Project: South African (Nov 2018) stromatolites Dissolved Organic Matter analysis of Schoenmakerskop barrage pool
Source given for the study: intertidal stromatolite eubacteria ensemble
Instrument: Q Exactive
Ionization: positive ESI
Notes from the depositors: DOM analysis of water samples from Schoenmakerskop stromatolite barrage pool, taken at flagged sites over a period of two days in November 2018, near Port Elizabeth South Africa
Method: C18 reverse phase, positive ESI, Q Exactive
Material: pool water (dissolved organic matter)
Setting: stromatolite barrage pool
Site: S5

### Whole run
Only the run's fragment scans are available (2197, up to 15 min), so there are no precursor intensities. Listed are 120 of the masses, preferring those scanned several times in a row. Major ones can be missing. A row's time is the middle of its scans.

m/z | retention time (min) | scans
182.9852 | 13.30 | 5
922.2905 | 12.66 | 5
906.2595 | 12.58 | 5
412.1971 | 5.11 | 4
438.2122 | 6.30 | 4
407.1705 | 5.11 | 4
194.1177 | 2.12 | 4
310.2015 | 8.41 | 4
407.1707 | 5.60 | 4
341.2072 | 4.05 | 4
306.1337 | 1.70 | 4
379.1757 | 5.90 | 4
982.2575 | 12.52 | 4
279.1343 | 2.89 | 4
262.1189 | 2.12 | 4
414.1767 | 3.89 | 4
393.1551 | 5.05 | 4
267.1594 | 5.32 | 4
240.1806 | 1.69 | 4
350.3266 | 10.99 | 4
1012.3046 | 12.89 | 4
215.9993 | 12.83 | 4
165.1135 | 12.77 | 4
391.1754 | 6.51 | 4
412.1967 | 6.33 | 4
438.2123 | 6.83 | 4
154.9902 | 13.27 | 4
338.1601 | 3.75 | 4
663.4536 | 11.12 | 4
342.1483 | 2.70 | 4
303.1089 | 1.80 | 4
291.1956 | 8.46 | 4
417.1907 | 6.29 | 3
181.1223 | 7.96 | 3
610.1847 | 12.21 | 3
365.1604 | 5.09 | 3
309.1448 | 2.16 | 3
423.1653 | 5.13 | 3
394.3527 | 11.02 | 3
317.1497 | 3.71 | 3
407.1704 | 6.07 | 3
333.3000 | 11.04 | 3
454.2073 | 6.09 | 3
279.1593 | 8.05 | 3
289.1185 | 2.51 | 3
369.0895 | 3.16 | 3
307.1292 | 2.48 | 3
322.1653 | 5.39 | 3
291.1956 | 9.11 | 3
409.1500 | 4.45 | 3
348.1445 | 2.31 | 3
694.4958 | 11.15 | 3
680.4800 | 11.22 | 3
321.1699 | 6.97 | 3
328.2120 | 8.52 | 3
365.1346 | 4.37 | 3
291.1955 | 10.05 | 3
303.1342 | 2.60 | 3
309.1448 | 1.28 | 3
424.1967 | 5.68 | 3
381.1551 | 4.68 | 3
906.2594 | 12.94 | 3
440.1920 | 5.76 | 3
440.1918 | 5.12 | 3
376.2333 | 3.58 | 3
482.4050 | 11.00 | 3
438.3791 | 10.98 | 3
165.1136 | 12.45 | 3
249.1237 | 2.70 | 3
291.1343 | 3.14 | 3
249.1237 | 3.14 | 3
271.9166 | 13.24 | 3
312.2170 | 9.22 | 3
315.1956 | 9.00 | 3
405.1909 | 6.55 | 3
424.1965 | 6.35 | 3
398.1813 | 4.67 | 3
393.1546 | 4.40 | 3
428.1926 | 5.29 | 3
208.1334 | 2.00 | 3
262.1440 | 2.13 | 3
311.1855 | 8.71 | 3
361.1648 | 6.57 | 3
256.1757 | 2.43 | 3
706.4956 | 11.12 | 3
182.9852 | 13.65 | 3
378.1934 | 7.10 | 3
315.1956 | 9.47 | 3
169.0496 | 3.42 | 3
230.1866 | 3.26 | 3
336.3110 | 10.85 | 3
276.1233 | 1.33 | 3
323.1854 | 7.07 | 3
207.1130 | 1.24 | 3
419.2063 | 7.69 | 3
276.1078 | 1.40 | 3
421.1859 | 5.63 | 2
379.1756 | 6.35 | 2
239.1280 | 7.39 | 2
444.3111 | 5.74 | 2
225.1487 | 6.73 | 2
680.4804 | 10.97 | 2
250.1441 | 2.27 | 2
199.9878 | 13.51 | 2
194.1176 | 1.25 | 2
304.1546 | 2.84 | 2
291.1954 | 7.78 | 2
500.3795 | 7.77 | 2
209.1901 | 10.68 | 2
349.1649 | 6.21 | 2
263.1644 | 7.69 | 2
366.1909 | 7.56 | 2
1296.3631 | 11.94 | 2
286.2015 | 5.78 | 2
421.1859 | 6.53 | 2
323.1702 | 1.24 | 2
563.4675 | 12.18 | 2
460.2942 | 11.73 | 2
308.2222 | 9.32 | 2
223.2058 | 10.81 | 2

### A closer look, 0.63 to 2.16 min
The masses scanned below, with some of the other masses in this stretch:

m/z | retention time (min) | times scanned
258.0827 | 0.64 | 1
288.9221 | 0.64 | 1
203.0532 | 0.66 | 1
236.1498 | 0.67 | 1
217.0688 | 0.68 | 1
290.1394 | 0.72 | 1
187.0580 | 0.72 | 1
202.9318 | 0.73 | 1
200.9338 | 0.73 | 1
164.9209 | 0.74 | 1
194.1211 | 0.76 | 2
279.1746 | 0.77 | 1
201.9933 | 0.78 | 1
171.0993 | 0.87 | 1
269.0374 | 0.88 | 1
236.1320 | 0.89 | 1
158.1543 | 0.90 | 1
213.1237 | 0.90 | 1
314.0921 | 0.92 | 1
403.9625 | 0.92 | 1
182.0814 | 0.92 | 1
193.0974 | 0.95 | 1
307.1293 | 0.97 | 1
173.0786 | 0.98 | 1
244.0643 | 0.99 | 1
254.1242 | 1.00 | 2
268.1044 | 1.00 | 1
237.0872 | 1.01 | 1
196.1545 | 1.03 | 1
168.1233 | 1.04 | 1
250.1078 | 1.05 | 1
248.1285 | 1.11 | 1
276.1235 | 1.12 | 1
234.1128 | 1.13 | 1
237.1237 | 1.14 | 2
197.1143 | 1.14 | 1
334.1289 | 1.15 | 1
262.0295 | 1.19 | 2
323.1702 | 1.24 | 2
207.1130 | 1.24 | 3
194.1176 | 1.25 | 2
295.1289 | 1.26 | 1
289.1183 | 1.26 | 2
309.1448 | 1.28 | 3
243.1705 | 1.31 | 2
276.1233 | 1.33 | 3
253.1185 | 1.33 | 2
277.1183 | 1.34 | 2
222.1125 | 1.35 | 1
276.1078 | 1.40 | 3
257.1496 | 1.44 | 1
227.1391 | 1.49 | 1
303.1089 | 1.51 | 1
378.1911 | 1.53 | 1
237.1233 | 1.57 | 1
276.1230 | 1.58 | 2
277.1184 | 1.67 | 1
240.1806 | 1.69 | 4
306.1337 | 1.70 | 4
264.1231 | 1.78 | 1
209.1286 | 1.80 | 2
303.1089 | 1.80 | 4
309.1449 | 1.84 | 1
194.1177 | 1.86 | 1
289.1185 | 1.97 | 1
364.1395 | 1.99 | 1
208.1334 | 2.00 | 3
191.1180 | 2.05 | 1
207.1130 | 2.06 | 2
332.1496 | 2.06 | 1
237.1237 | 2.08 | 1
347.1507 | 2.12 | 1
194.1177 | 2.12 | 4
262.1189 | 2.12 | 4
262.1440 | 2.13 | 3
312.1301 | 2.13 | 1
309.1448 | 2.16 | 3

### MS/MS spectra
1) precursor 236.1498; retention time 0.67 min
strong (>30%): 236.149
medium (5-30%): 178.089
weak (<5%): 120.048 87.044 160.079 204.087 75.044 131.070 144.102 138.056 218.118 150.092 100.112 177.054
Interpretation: Low-mass fragments fit 144.102 C7H14NO2+, 131.070 C6H11O3+, 100.112 C6H14N+, 87.044 C4H7O2+, 75.044 C3H7O2+.

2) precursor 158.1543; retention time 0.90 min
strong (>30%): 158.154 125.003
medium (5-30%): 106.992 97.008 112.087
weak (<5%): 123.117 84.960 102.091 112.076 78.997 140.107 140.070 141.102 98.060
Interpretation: Best ion formula, uncertain: C9H20NO+. A better scan would help confirm this.

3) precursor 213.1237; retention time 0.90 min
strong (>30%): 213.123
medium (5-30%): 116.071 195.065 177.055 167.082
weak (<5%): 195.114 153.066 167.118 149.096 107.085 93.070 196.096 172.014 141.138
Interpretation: Likely formula C10H16N2O3 ([M+H]+, ion C10H17N2O3+). Estimated probability 0.86. Likely class: Carboxylic acids and derivatives.
Assigned peaks:
  93.070 C7H9+
  107.085 C8H11+
  116.071 C5H10NO2+ (C5H7NO lost)
  141.138 C8H17N2+ (C2O3 lost)
  153.066 C7H9N2O2+ (C3H8O lost)
  167.082 C8H11N2O2+ (C2H6O lost)
  167.118 C9H15N2O+ (CH2O2 lost)
  196.096 C10H14NO3+ (NH3 lost)
  213.123 C10H17N2O3+ precursor
Ranked candidates for C10H16N2O3 [M+H]+:
  Pro-Pro, O=C(O)C1CCCN1C(=O)C1CCCN1 0.24
  none of these 0.76

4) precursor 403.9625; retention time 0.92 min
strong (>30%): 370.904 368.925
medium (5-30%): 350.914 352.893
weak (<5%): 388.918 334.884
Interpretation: Reads as inorganic or metal-containing ion. Estimated probability 0.80.

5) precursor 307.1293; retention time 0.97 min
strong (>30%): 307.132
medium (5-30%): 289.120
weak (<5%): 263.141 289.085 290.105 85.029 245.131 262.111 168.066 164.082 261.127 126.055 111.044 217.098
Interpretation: Low-mass fragments fit 168.066 C8H10NO3+, 126.055 C6H8NO2+, 111.044 C6H7O2+, 85.029 C4H5O2+.

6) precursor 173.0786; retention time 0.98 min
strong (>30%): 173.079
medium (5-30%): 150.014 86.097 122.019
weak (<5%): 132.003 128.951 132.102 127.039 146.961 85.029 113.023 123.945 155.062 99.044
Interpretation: Low-mass fragments fit 127.039 C6H7O3+, 113.023 C5H5O3+, 99.044 C5H7O2+.

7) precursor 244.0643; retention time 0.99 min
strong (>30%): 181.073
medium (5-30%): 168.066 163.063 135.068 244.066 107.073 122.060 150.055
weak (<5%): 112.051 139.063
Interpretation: Tentative formulas, best first: C10H14NO4S+ 0.54. Top candidate: [M+H]+ of C10H13NO4S. If C10H14NO4S+: fragments: 168.066 C8H10NO3+, 150.055 C8H8NO2+, 122.060 C7H8NO+.

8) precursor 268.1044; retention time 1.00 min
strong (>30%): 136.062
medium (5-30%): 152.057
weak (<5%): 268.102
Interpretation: [M+H]+ of C10H13N5O4, probably Adenosine, Nc1ncnc2c1ncn2C1OC(CO)C(O)C1O. Estimated probability 0.71. Likely class: Purine nucleosides.
Assigned peaks:
  136.062 C5H6N5+ protonated adenine
  152.057 C5H6N5O+
  268.102 C10H14N5O4+ precursor
Ranked candidates for C10H13N5O4 [M+H]+:
  Adenosine, Nc1ncnc2c1ncn2C1OC(CO)C(O)C1O 0.71
  none of these 0.29

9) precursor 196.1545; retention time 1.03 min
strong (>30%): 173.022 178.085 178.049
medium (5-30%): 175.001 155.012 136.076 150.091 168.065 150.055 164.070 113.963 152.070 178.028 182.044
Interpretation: Best ion formula, uncertain: C8H22NO4+. A better scan would help confirm this.

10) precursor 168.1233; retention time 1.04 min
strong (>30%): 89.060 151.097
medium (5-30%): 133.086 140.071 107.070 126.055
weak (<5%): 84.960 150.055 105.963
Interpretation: [M+NH4]+ of C6H14O4, probably Triethylene glycol, OCCOCCOCCO. Estimated probability 0.81. Likely class: Organooxygen compounds.
Assigned peaks:
  89.060 C4H9O2+ from *CCOCCO
  107.070 C4H11O3+ from *OCCOCCO
  151.097 C6H15O4+ (NH3 lost)
Ranked candidates for C6H14O4 [M+NH4]+:
  Triethylene glycol, OCCOCCOCCO 0.81
  none of these 0.19

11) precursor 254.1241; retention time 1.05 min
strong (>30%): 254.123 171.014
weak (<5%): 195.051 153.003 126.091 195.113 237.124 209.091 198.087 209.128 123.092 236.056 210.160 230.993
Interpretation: Neutral losses: C3H9N to 195.051.

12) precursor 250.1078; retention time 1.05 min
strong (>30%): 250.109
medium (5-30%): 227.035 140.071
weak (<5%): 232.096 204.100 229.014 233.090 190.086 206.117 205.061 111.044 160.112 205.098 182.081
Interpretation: Ion formula C13H16NO4+; adduct and structure open. A better scan would help confirm this.

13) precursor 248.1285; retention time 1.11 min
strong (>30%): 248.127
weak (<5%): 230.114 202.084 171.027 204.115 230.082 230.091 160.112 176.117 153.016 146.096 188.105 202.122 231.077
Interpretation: Likely formula C14H17NO3 ([M+H]+, ion C14H18NO3+).

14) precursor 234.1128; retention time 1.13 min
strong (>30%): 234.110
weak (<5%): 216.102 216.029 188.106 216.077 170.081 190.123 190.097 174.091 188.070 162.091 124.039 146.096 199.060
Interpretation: Neutral losses: H2O to 216.102, CO2 to 190.123, C2H6O to 188.070, C2H4O2 to 174.091. Low-mass fragments fit 146.096 C10H12N+, 124.039 C6H6NO2+.

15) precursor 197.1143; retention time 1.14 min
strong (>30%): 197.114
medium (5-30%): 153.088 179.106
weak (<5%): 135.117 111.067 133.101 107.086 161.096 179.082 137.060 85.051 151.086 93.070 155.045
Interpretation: Likely formula C7H12N6O ([M+H]+, ion C7H13N6O+). A better scan would help confirm this. Estimated probability 0.81.
Assigned peaks:
  111.067 C4H7N4+ (C3H6N2O lost)
  197.114 C7H13N6O+ precursor
Ranked candidates for C7H12N6O [M+H]+:
  6-morpholin-4-yl-1,3,5-triazine-2,4-diamine, Nc1nc(N)nc(N2CCOCC2)n1 0.11
  none of these 0.89

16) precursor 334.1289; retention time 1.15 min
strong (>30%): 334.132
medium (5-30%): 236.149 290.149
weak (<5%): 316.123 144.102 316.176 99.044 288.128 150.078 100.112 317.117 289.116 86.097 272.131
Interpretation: Low-mass fragments fit 150.078 C6H8N5+, 144.102 C7H14NO2+, 100.112 C6H14N+, 99.044 C5H7O2+, 86.097 C5H12N+. Possible markers: 86.097 (leucine or isoleucine immonium).

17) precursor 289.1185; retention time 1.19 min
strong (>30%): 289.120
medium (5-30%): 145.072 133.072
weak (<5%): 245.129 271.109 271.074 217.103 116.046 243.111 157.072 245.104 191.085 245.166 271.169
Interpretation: Best ion formula, uncertain: C15H17N2O4+. A better scan would help confirm this.

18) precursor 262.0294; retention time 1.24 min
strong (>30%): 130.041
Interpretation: Tentatively Emtricitabine carboxylic acid, Nc1nc(=O)n(C2CSC(C(=O)O)O2)cc1F (C8H8FN3O4S, [M+H]+). A better scan would help confirm this. Estimated probability 0.53.
Assigned peaks:
  130.041 C4H5FN3O+
Ranked candidates for C8H8FN3O4S [M+H]+:
  Emtricitabine carboxylic acid, Nc1nc(=O)n(C2CSC(C(=O)O)O2)cc1F 0.53
  none of these 0.47

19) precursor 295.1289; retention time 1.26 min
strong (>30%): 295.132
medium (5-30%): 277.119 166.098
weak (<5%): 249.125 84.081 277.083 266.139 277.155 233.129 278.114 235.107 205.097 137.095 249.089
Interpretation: Neutral losses: C2H4O2 to 235.107. Low-mass fragments fit 84.081 C5H10N+. Possible markers: 84.081 (lysine or pipecolate immonium).

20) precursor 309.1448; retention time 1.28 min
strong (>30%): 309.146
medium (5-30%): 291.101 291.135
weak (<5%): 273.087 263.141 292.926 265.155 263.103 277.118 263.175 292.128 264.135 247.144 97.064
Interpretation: Best ion formula, uncertain: C15H21N2O5+.

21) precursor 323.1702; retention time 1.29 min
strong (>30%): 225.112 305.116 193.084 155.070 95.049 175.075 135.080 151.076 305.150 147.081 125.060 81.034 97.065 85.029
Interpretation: Low-mass fragments fit 97.065 C6H9O+, 95.049 C6H7O+, 85.029 C4H5O2+, 81.034 C5H5O+.

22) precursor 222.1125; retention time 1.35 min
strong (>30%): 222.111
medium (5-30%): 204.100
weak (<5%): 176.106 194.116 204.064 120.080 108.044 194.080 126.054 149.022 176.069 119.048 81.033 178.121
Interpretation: Neutral losses: CO to 194.116. Low-mass fragments fit 120.080 C8H10N+, 81.033 C5H5O+. Possible markers: 120.080 (phenylalanine immonium).

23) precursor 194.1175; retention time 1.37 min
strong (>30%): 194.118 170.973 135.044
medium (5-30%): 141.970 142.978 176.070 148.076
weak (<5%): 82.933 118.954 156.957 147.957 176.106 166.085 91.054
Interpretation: Ion formula C11H16NO2+; adduct and structure open. A better scan would help confirm this.

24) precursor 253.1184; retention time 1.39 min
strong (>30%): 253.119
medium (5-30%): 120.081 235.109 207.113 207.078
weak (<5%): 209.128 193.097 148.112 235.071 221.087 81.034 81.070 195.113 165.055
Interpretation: Likely formula C12H16N2O4 ([M+H]+, ion C12H17N2O4+). Estimated probability 0.77.
Assigned peaks:
  81.034 C5H5O+
  81.070 C6H9+
  120.081 C8H10N+
  148.112 C10H14N+
  165.055 C9H9O3+ (C3H8N2O lost)
  193.097 C10H13N2O2+ (C2H4O2 lost)
  195.113 C10H15N2O2+ (C2H2O2 lost)
  207.113 C11H15N2O2+ (CH2O2 lost)
  209.128 C11H17N2O2+ (CO2 lost)
  253.119 C12H17N2O4+ precursor

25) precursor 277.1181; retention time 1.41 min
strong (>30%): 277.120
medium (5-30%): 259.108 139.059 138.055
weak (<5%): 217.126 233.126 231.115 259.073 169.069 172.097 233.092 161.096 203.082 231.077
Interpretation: Neutral losses: H2O to 259.108, C2H6O to 231.077. Low-mass fragments fit 138.055 C7H8NO2+.

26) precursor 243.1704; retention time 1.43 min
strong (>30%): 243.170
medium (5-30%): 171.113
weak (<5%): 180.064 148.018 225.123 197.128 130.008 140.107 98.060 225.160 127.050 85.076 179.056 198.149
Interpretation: Best ion formula, uncertain: C12H23N2O3+. Estimated probability 0.65.
Assigned peaks:
  85.076 C4H9N2+
  98.060 C5H8NO+
  127.050 C5H7N2O2+
  140.107 C8H14NO+
  171.113 C8H15N2O2+ (C4H8O lost)
  197.128 C10H17N2O2+ (C2H6O lost)
  198.149 C11H20NO2+ (CH3NO lost)
  225.160 C12H21N2O2+ (H2O lost)
  243.170 C12H23N2O3+ precursor

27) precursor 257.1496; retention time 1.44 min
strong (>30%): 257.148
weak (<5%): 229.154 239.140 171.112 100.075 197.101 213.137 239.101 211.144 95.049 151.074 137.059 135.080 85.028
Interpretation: Neutral losses: CO to 229.154, CH2O2 to 211.144. Low-mass fragments fit 95.049 C6H7O+, 85.028 C4H5O2+.

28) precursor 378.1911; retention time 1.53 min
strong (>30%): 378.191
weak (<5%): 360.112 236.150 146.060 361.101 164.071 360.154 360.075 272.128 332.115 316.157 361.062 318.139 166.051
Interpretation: Best ion formula, uncertain: C20H28NO6+. A better scan would help confirm this.

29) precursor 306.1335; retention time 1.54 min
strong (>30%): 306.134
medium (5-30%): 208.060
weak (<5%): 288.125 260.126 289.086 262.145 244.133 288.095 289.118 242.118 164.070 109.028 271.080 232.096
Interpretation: Likely formula C16H19NO5 ([M+H]+, ion C16H20NO5+). Estimated probability 0.72.
Assigned peaks:
  109.028 C6H5O2+
  164.070 C9H10NO2+
  208.060 C10H10NO4+ (C6H10O lost)
  242.118 C15H16NO2+ (CH2O2 + H2O lost)
  244.133 C15H18NO2+ (CH2O3 lost)
  306.134 C16H20NO5+ precursor
Ranked candidates for C16H19NO5 [M+H]+:
  CCCCC1(O)CC(=O)OCc2c1cc1n(c2=O)CCC1=O 0.17
  none of these 0.83

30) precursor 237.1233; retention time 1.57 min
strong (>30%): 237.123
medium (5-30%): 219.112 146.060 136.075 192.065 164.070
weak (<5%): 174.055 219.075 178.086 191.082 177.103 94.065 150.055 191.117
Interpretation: Ion formula C12H17N2O3+; adduct and structure open. Estimated probability 0.99.
Assigned peaks:
  94.065 C6H8N+
  136.075 C8H10NO+
  146.060 C9H8NO+ (C3H9NO2 lost)
  150.055 C8H8NO2+ (C4H9NO lost)
  164.070 C9H10NO2+ (C3H7NO lost)
  174.055 C10H8NO2+
  177.103 C10H13N2O+ (C2H4O2 lost)
  178.086 C10H12NO2+ (C2H5NO lost)
  191.082 C10H11N2O2+ (C2H6O lost)
  191.117 C11H15N2O+ (CH2O2 lost)
  192.065 C10H10NO3+ (C2H7N lost)
  237.123 C12H17N2O3+ precursor

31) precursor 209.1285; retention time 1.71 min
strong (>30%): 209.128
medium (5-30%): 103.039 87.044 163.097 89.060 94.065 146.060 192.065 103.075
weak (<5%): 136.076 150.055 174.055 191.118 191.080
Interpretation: Best ion formula, uncertain: C11H17N2O2+. Estimated probability 0.72.
Assigned peaks:
  87.044 C4H7O2+
  94.065 C6H8N+
  103.075 C5H11O2+
  136.076 C8H10NO+ (C3H7NO lost)
  146.060 C9H8NO+
  150.055 C8H8NO2+ (C3H9N lost)
  191.118 C11H15N2O+ (H2O lost)
  209.128 C11H17N2O2+ precursor

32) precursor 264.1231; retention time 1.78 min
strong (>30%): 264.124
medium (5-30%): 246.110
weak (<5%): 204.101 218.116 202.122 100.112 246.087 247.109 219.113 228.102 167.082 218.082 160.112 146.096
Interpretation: Likely formula C14H17NO4 ([M+H]+, ion C14H18NO4+). Estimated probability 0.75.
Assigned peaks:
  100.112 C6H14N+
  146.096 C10H12N+
  160.112 C11H14N+
  202.122 C13H16NO+ (CH2O3 lost)
  204.101 C12H14NO2+ (C2H4O2 lost)
  228.102 C14H14NO2+ (2 H2O lost)
  264.124 C14H18NO4+ precursor

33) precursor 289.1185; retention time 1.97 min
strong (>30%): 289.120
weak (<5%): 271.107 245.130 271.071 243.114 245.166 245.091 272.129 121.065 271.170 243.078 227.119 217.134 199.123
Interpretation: Likely formula C15H16N2O4 ([M+H]+, ion C15H17N2O4+). Estimated probability 0.72.
Assigned peaks:
  121.065 C8H9O+
  199.123 C13H15N2+ (C2H2O4 lost)
  217.134 C13H17N2O+ (C2O3 lost)
  245.091 C13H13N2O3+ (C2H4O lost)
  271.107 C15H15N2O3+ (H2O lost)
  289.120 C15H17N2O4+ precursor
Ranked candidates for C15H16N2O4 [M+H]+:
  Apaziquone, Cn1c(C=CCO)c(CO)c2c1C(=O)C=C(N1CC1)C2=O 0.42
  none of these 0.58

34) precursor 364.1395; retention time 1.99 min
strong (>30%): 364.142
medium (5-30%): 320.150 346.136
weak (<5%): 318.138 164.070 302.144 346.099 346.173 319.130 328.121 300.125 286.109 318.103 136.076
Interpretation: Neutral losses: CO2 to 320.150. Low-mass fragments fit 136.076 C8H10NO+. Possible markers: 136.076 (tyrosine immonium).

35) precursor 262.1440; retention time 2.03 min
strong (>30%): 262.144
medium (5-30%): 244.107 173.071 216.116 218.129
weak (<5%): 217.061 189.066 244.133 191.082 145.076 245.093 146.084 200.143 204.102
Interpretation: Best ion formula, uncertain: C15H20NO3+.

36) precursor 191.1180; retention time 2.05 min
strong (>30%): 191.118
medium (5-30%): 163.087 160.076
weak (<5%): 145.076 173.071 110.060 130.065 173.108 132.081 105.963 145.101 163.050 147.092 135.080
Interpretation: Ion formula C11H15N2O+; adduct and structure open. Estimated probability 0.99.
Assigned peaks:
  110.060 C6H8NO+ (C5H7N lost)
  130.065 C9H8N+ (C2H7NO lost)
  132.081 C9H10N+ (C2H5NO lost)
  135.080 C9H11O+ (C2H4N2 lost)
  145.076 C9H9N2+ (C2H6O lost)
  147.092 C9H11N2+ (C2H4O lost)
  160.076 C10H10NO+ (CH5N lost)
  163.087 C9H11N2O+ (C2H4 lost)
  173.108 C11H13N2+ (H2O lost)
  191.118 C11H15N2O+ precursor

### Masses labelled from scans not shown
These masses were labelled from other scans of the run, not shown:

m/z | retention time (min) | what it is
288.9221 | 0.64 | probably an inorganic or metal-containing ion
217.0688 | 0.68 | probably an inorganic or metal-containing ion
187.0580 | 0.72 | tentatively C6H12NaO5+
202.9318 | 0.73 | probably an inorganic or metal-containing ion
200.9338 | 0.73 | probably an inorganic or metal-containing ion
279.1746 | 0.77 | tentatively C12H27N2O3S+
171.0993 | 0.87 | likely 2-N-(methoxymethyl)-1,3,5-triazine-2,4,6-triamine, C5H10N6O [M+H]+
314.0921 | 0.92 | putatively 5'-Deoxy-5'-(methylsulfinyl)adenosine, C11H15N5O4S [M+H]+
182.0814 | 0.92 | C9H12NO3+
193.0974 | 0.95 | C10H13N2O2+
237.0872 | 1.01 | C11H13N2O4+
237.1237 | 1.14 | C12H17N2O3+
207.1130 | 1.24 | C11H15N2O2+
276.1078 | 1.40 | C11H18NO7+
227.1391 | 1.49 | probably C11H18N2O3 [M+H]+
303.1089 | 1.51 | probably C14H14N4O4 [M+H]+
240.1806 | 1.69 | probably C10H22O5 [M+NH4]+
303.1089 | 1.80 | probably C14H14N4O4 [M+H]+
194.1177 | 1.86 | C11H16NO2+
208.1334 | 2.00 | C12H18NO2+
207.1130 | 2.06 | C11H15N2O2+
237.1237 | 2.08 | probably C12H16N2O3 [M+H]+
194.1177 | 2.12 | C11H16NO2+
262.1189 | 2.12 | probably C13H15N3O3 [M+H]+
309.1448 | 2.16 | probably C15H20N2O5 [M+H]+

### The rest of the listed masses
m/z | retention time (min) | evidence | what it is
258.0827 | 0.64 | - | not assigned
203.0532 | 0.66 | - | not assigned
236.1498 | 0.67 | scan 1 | not assigned
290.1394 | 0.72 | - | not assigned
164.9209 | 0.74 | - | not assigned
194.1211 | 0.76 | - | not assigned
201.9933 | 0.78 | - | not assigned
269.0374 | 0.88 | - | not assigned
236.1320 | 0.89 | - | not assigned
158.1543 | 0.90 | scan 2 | tentatively C9H20NO+
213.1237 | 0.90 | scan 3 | probably C10H16N2O3 [M+H]+
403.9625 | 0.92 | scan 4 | probably an inorganic or metal-containing ion
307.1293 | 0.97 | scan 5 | not assigned
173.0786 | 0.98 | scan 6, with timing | probably [M+Na]+ of the molecule that gives 168.1233 (likely Triethylene glycol), usually a lab contaminant
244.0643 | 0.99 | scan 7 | not assigned
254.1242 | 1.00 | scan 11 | not assigned
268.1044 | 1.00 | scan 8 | likely Adenosine, C10H13N5O4 [M+H]+
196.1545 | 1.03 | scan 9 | tentatively C8H22NO4+
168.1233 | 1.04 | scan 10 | likely Triethylene glycol, C6H14O4 [M+NH4]+, usually a lab contaminant
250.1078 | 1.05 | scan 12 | probably C13H16NO4+
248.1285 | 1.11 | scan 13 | probably C14H17NO3 [M+H]+
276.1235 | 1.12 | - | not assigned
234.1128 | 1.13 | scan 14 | not assigned
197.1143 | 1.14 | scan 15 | probably C7H12N6O [M+H]+
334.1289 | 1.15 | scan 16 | not assigned
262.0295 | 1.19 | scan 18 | tentatively Emtricitabine carboxylic acid, C8H8FN3O4S [M+H]+
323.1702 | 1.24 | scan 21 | not assigned
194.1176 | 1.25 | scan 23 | probably C11H16NO2+
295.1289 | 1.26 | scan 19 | not assigned
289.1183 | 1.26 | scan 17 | tentatively C15H17N2O4+
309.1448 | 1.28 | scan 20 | tentatively C15H21N2O5+
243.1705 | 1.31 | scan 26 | tentatively C12H23N2O3+
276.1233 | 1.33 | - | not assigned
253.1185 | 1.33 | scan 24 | probably C12H16N2O4 [M+H]+
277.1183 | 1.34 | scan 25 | not assigned
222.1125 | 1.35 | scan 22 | not assigned
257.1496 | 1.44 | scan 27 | not assigned
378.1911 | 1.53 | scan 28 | tentatively C20H28NO6+
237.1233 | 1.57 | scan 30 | C12H17N2O3+
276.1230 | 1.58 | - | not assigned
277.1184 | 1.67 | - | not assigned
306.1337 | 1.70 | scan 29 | probably C16H19NO5 [M+H]+
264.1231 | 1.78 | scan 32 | probably C14H17NO4 [M+H]+
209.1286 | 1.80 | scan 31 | tentatively C11H17N2O2+
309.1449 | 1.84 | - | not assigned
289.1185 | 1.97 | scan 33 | probably C15H16N2O4 [M+H]+
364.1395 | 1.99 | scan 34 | not assigned
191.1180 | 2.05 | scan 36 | C11H15N2O+
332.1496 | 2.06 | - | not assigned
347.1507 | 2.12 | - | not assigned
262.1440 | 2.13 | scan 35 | tentatively C15H20NO3+
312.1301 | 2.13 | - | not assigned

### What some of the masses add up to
- At 1.04 min, 2 masses probably come from one molecule, likely Triethylene glycol (C6H14O4), usually a lab contaminant: 168.1233 [M+NH4]+ and 173.0786 [M+Na]+.